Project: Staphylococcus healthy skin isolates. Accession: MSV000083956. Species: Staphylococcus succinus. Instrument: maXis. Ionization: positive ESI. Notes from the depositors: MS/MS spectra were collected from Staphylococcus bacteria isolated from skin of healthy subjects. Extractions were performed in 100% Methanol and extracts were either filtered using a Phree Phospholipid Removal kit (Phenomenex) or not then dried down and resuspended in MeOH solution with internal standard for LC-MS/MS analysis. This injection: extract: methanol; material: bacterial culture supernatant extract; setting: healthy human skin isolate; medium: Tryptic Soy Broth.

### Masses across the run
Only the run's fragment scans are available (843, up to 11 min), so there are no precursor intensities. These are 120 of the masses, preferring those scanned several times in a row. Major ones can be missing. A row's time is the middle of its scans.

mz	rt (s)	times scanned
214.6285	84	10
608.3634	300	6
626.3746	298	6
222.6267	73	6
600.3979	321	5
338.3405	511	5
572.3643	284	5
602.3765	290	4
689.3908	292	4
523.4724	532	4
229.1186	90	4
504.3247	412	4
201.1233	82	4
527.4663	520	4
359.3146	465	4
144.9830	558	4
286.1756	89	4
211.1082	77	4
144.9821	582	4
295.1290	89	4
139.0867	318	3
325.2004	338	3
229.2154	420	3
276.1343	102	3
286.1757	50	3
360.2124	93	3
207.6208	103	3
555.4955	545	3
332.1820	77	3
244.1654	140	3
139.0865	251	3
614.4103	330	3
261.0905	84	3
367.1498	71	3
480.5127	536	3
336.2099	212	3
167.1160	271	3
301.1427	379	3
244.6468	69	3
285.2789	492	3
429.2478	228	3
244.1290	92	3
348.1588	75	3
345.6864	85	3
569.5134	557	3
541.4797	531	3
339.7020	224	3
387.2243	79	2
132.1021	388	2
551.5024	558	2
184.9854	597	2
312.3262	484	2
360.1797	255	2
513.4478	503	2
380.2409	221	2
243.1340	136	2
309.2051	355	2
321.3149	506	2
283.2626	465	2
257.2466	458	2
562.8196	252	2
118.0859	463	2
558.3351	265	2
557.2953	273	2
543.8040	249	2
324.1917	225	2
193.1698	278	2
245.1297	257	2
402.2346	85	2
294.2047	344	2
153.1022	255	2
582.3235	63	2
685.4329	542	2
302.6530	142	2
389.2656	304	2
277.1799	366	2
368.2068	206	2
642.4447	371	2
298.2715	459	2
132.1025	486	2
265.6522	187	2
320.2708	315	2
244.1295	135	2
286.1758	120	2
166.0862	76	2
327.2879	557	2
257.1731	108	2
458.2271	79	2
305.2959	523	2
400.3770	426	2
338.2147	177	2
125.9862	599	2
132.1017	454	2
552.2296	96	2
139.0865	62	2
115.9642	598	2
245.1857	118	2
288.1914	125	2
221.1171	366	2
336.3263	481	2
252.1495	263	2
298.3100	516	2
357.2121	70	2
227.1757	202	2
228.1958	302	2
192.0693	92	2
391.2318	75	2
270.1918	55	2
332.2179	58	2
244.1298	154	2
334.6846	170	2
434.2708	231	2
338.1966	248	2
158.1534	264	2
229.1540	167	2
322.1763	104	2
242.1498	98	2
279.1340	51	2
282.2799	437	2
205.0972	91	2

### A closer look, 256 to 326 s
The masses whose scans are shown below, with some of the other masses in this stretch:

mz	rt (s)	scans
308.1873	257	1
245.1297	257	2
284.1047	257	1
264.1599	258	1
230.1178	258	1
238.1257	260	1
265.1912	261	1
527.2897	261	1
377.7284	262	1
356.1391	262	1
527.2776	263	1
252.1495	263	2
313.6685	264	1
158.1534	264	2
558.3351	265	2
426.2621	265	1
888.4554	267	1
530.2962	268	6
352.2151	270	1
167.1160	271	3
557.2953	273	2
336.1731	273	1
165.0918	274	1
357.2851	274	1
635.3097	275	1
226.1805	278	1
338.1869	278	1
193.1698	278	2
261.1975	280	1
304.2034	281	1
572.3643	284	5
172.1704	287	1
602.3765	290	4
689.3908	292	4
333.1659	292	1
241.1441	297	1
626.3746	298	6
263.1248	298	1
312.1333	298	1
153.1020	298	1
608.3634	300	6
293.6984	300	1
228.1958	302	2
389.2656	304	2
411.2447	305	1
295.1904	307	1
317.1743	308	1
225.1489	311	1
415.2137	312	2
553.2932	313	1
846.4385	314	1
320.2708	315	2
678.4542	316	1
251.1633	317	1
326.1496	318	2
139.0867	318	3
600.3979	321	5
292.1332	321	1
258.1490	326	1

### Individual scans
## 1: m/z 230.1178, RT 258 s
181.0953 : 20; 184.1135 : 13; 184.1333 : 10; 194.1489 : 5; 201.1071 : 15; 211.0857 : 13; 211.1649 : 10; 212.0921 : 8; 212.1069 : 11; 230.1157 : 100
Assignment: Losses from the precursor: H2O to 212.1069, CH2O2 to 184.1135. Formula: undetermined. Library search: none.

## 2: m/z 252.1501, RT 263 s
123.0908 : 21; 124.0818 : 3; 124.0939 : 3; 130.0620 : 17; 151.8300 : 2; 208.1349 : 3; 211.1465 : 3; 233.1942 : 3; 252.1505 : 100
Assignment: Ion formula C16H18N3+; adduct and structure open. This scan alone may not settle the call.

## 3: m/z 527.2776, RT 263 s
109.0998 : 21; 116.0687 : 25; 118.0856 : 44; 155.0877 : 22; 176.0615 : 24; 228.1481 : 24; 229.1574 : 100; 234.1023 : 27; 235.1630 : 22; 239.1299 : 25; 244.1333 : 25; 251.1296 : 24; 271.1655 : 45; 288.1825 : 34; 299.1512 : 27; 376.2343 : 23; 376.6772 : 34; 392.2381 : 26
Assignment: Fragments with one fitting formula: 118.0856 C5H12NO2+, 116.0687 C5H10NO2+. Formula: undetermined. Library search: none.

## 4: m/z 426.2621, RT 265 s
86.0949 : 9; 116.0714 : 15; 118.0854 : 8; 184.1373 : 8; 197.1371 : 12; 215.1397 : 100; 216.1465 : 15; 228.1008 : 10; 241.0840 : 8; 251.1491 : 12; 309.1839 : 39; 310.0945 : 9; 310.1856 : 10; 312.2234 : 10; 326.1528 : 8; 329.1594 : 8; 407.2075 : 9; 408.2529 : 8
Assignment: Fragments with one fitting formula: 118.0854 C5H12NO2+, 116.0714 C5H10NO2+, 86.0949 C5H12N+. Formula: undetermined. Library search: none.

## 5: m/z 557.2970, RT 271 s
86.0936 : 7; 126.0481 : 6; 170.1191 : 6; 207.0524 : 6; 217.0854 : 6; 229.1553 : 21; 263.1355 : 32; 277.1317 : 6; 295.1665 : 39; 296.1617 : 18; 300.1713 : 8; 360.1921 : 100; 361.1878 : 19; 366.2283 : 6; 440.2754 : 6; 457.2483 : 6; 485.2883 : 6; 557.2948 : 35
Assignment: Ion C29H41N4O7+, likely [M+H]+ of C29H40N4O7; structure open. This scan alone may not settle the call. Estimated probability 0.74.
Peak formulas, by exact mass: 557.2948: C29H41N4O7+ precursor; 457.2483: C24H33N4O5+; 366.2283: C20H32NO5+; 229.1553: C11H21N2O3+; 217.0854: C13H13O3+; 170.1191: C9H16NO2+

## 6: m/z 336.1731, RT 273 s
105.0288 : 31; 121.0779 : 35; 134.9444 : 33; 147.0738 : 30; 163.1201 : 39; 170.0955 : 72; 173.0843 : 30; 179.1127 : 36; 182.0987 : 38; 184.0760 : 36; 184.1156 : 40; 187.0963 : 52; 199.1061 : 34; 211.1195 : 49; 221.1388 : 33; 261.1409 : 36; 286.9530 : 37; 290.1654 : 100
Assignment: Losses from the precursor: CH2O2 to 290.1654, C2H5NO2 to 261.1409. Formula: undetermined. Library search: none.

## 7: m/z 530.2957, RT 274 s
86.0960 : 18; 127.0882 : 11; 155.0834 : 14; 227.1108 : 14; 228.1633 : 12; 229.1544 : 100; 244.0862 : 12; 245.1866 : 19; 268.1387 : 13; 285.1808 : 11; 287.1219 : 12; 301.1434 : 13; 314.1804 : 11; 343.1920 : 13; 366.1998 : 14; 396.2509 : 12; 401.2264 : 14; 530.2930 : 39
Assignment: Fragments with one fitting formula: 127.0882 C6H11N2O+, 86.0960 C5H12N+. Often a marker: 86.0960 (leucine or isoleucine immonium); isomers are possible. Formula: undetermined. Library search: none.

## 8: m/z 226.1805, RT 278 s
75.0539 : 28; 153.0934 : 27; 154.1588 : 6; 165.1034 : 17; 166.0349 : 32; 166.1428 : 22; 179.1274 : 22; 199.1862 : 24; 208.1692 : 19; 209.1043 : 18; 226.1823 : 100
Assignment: Losses from the precursor: H2O to 208.1692. Fragments with one fitting formula: 154.1588 C10H20N+. Formula: undetermined. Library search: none.

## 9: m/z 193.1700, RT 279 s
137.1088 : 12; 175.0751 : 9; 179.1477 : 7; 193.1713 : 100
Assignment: Best ion formula, uncertain: C12H21N2+. This scan alone may not settle the call.

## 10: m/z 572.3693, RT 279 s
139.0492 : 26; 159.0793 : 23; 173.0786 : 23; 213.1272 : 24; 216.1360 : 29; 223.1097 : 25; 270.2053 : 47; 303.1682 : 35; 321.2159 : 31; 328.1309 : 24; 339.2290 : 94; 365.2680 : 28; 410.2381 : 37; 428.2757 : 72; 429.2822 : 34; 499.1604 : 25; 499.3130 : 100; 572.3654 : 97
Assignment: Candidate ion formulas, none certain: C30H55NO7P+ 0.31. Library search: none.

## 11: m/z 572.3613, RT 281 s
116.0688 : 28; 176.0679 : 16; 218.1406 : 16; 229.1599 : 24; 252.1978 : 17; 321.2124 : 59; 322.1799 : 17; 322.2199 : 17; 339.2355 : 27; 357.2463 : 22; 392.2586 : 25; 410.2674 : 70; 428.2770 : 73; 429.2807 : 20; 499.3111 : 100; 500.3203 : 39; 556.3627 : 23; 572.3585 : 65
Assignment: Fragments with one fitting formula: 116.0688 C5H10NO2+. Candidate ion formulas, none certain: C33H50NO7+ 0.38. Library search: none.

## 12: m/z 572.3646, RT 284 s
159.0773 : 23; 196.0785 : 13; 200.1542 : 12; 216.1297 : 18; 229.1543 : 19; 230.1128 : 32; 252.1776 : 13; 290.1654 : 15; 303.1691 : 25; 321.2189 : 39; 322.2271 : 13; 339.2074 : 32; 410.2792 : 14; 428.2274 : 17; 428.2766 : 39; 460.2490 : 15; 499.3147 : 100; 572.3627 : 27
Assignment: Formula: undetermined. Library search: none.

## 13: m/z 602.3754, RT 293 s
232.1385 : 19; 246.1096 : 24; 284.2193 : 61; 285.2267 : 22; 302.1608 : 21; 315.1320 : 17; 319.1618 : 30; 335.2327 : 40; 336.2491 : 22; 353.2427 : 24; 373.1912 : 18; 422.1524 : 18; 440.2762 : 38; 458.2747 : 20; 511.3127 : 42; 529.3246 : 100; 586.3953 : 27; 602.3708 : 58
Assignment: Losses from the precursor: C3H9NO2 to 511.3127. Formula: undetermined. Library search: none.

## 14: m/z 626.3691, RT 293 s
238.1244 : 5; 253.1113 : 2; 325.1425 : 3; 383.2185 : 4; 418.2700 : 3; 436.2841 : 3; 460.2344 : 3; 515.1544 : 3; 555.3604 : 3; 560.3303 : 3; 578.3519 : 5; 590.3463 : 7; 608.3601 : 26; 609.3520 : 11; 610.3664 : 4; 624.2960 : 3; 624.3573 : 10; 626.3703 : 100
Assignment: Losses from the precursor: H2O to 608.3601, 2 H2O to 590.3463. Formula: undetermined. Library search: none.

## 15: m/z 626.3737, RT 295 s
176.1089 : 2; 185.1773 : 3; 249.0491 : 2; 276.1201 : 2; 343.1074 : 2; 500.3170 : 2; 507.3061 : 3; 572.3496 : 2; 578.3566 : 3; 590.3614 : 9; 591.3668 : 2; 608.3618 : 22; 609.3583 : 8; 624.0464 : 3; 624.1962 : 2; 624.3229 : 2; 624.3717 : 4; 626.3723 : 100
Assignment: Formula C41H49F2NO2 ([M+H]+), rings plus double bonds: 17. No structure assigned.
Peak formulas, by exact mass: 626.3723: C41H50F2NO2+ precursor; 609.3583: C41H47F2O2+; 608.3618: C41H48F2NO+; 590.3614: C41H46F2N+; 578.3566: C40H46F2N+; 500.3170: C34H40F2N+; 343.1074: C26H15O+; 249.0491: C17H7F2+; 176.1089: C8H15FNO2+

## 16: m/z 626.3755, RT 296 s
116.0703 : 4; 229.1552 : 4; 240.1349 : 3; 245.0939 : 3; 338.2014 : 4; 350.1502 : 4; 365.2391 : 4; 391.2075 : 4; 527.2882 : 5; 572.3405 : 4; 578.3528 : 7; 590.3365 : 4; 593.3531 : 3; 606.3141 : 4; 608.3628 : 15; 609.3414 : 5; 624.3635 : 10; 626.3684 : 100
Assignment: Losses from the precursor: H2O to 608.3628, 3 H2O to 572.3405. Fragments with one fitting formula: 116.0703 C5H10NO2+. Formula: undetermined. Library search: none.

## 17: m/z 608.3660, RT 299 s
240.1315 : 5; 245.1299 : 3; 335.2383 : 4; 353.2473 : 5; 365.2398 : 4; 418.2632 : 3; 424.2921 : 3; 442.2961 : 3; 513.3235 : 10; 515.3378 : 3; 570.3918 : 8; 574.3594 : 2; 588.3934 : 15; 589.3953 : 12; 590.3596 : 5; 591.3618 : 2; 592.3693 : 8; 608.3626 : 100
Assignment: Losses from the precursor: H2O to 590.3596. Formula: undetermined. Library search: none.

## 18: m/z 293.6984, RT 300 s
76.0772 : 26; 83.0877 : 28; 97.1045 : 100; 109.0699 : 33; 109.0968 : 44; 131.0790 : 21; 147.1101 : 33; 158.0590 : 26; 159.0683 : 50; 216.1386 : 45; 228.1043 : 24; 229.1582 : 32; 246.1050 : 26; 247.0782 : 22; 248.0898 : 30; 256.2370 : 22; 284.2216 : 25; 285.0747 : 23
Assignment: Fragments with one fitting formula: 76.0772 C3H10NO+. Formula: undetermined. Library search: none.

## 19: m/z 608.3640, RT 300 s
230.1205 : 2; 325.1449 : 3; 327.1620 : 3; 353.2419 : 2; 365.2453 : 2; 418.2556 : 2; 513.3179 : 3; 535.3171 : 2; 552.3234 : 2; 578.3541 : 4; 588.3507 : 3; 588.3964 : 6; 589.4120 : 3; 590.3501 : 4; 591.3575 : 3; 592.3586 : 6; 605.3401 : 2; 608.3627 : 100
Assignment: Losses from the precursor: H2O to 590.3501, CH2O to 578.3541. Formula: undetermined. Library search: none.

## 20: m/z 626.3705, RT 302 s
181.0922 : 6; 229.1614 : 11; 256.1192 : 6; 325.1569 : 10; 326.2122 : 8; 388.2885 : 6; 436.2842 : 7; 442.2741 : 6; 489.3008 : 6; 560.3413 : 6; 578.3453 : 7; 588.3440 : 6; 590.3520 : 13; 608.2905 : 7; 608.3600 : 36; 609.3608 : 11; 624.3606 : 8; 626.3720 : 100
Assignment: Losses from the precursor: H2O to 608.3600, 2 H2O to 590.3520. Formula: undetermined. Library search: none.

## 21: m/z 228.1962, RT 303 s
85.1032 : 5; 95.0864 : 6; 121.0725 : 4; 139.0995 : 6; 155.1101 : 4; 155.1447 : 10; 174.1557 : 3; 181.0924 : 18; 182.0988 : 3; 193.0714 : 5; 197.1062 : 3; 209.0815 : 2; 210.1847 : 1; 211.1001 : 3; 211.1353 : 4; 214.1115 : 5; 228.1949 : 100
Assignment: Fragments with one fitting formula: 155.1447 C10H19O+, 95.0864 C7H11+. Formula: undetermined. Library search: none.

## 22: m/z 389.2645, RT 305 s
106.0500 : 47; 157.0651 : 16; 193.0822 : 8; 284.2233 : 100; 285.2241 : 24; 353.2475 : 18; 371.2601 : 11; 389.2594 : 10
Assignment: Best ion formula, uncertain: C19H37N2O6+. Estimated probability 0.58.
Peak formulas, by exact mass: 389.2594: C19H37N2O6+ precursor; 284.2233: C16H30NO3+; 193.0822: C6H13N2O5+; 157.0651: C11H9O+; 106.0500: C3H8NO3+

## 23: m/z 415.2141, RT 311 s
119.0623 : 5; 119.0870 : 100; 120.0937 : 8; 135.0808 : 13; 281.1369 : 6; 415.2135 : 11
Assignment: Best ion formula, uncertain: C24H31O6+. Estimated probability 0.60.
Peak formulas, by exact mass: 415.2135: C24H31O6+ precursor; 281.1369: C15H21O5+; 135.0808: C9H11O+; 119.0870: C9H11+

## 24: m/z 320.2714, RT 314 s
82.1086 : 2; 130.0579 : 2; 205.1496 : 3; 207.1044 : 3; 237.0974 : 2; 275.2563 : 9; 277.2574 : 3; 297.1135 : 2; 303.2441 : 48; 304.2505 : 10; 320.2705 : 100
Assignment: Ion C19H34N3O+, likely [M+H]+ of C19H33N3O; structure open. This scan alone may not settle the call. Estimated probability 0.86.
Peak formulas, by exact mass: 320.2705: C19H34N3O+ precursor; 303.2441: C19H31N2O+
Candidates for C19H33N3O [M+H]+, with the chance of each: 18% CC(C)CC(CCN(C(C)C)C(C)C)(C(N)=O)c1ccccn1; 5% 3-tetradecylpyrazine-2-carboxamide, CCCCCCCCCCCCCCc1nccnc1C(N)=O; 77% none of these

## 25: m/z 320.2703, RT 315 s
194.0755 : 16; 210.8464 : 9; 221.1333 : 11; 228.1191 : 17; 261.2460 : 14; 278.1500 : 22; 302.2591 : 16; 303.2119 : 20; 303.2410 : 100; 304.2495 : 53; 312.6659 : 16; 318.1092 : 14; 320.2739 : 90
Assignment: Losses from the precursor: H2O to 302.2591. Candidate ion formulas, none certain: C19H34N3O+ 0.79; C17H39NO2P+ 0.11. If right, neutral C19H33N3O, [M+H]+. Under C19H34N3O+: fragments: 303.2410 C19H31N2O+, 302.2591 C19H32N3+. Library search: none.

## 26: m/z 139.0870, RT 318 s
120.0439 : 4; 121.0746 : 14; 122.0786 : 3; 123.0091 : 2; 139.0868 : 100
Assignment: Ion C7H11N2O+, likely [M+H]+ of C7H10N2O; structure open. Estimated probability 0.86.
Peak formulas, by exact mass: 139.0868: C7H11N2O+ precursor; 121.0746: C7H9N2+

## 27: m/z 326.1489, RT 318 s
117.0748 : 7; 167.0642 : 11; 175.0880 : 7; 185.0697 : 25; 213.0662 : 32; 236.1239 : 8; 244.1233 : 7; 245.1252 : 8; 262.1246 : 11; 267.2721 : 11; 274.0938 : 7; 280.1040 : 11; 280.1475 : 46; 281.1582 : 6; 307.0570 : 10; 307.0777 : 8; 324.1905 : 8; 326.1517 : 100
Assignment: Best ion formula, uncertain: C18H20N3O3+. This scan alone may not settle the call.

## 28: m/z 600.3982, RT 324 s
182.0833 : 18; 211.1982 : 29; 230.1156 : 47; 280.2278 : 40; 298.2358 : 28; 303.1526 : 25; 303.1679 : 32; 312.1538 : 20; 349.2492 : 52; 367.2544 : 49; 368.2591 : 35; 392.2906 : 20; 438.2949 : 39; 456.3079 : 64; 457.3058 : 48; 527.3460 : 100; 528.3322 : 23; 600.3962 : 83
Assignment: Candidate ion formulas, none certain: C32H59NO7P+ 0.14. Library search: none.

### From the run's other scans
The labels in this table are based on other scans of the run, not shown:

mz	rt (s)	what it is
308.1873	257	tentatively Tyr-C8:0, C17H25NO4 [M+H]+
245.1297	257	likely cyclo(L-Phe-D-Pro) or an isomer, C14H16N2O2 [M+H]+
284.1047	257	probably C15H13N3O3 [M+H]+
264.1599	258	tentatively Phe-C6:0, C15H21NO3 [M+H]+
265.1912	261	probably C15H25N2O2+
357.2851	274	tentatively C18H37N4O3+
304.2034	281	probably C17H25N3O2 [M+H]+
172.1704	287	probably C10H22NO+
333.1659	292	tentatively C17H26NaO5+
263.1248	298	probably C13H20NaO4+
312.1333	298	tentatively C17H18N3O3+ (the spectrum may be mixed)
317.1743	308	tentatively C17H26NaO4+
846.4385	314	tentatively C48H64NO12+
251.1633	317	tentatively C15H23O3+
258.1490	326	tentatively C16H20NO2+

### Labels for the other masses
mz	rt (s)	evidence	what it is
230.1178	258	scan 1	unlabelled
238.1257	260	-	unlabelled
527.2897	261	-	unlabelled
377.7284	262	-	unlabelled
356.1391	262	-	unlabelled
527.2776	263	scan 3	unlabelled
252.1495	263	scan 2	probably C16H18N3+
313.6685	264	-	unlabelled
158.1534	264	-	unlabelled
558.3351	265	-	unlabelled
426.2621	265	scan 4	unlabelled
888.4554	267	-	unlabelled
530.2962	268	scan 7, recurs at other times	unlabelled (perhaps background, or a peak's tail)
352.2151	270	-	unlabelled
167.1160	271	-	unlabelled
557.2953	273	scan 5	probably C29H40N4O7 [M+H]+
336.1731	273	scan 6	unlabelled
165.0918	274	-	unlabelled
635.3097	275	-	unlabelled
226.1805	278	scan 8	unlabelled
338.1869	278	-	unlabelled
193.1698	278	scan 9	tentatively C12H21N2+
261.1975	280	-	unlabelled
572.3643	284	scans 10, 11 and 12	unlabelled
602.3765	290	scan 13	unlabelled
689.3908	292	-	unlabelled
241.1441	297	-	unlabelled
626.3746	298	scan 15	probably C41H49F2NO2 [M+H]+
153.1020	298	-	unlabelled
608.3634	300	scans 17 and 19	unlabelled
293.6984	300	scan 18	unlabelled
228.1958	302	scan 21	unlabelled
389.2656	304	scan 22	tentatively C19H37N2O6+
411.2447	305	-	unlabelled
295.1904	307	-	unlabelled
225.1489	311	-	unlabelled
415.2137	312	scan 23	tentatively C24H31O6+
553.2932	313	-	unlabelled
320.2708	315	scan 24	probably C19H33N3O [M+H]+
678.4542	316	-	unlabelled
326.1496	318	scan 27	tentatively C18H20N3O3+
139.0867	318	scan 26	probably C7H10N2O [M+H]+
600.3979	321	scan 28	unlabelled
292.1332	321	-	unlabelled